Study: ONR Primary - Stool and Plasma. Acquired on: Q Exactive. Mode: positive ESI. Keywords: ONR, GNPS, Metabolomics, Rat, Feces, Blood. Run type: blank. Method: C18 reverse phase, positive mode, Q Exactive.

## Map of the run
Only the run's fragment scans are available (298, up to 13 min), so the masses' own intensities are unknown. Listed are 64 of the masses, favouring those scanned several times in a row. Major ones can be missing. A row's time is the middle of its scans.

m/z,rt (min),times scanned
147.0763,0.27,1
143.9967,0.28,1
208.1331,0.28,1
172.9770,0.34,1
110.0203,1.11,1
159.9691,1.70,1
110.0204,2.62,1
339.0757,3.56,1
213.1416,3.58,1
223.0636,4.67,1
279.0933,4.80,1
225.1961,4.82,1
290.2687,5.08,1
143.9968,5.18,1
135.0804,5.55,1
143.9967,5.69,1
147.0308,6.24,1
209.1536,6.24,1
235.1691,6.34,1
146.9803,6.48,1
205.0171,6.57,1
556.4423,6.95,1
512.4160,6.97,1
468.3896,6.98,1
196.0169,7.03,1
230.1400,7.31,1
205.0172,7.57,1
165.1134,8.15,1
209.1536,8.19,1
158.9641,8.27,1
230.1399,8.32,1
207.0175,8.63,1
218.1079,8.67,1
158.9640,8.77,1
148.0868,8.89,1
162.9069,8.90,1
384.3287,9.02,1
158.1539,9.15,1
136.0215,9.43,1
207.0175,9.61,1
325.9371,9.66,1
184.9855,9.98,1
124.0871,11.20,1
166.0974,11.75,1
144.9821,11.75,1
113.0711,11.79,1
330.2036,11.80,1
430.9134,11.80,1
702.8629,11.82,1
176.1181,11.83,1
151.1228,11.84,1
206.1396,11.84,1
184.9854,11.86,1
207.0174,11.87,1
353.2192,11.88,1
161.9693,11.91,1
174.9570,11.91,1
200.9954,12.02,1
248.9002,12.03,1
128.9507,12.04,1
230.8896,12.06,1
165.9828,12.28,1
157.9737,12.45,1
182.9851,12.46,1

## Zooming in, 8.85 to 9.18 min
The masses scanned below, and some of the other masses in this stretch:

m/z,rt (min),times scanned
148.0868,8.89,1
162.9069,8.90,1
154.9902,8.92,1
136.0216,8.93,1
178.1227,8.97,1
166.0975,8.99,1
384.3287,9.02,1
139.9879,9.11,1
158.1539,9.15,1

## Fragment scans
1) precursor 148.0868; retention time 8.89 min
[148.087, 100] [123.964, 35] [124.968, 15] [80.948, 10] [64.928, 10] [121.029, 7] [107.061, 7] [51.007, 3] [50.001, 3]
Tentative composition C8H10N3+.

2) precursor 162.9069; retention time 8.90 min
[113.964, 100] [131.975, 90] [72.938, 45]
Likely inorganic or metal-containing ion.

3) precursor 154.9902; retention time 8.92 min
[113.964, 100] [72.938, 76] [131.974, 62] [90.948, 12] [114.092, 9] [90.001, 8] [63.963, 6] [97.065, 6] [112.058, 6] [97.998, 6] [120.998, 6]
Likely inorganic or metal-containing ion.

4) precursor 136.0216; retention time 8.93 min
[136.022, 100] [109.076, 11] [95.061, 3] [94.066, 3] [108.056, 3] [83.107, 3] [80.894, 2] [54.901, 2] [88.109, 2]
No confident match or formula.

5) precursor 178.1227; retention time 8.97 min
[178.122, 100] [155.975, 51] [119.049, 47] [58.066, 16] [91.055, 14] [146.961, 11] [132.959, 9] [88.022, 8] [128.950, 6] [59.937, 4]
Composition C11H16NO+; not identified further.

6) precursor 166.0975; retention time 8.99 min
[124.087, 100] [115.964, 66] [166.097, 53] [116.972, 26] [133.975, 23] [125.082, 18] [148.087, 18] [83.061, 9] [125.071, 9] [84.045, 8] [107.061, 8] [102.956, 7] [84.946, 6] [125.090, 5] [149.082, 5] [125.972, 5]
Composition C8H12N3O+; not identified further. A better scan would help confirm this.

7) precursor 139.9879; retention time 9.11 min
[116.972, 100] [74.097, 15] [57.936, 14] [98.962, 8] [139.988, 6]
Likely nickel adduct ion: NiC4H6N2+.

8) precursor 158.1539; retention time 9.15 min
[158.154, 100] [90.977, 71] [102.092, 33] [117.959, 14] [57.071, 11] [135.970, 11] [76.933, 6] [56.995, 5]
Ion C9H20NO+, likely [M+H]+ of C9H19NO; structure open.

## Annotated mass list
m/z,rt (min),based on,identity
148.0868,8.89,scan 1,tentatively C8H10N3+
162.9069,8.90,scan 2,probably an inorganic or metal-containing ion
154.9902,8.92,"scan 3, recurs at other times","probably an inorganic or metal-containing ion (perhaps background, or a peak's tail)"
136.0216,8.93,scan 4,unknown
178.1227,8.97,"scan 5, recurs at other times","probably C11H16NO+ (perhaps background, or a peak's tail)"
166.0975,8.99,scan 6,probably C8H12N3O+
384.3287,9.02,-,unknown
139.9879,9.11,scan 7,probably a nickel adduct ion
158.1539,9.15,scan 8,probably C9H19NO [M+H]+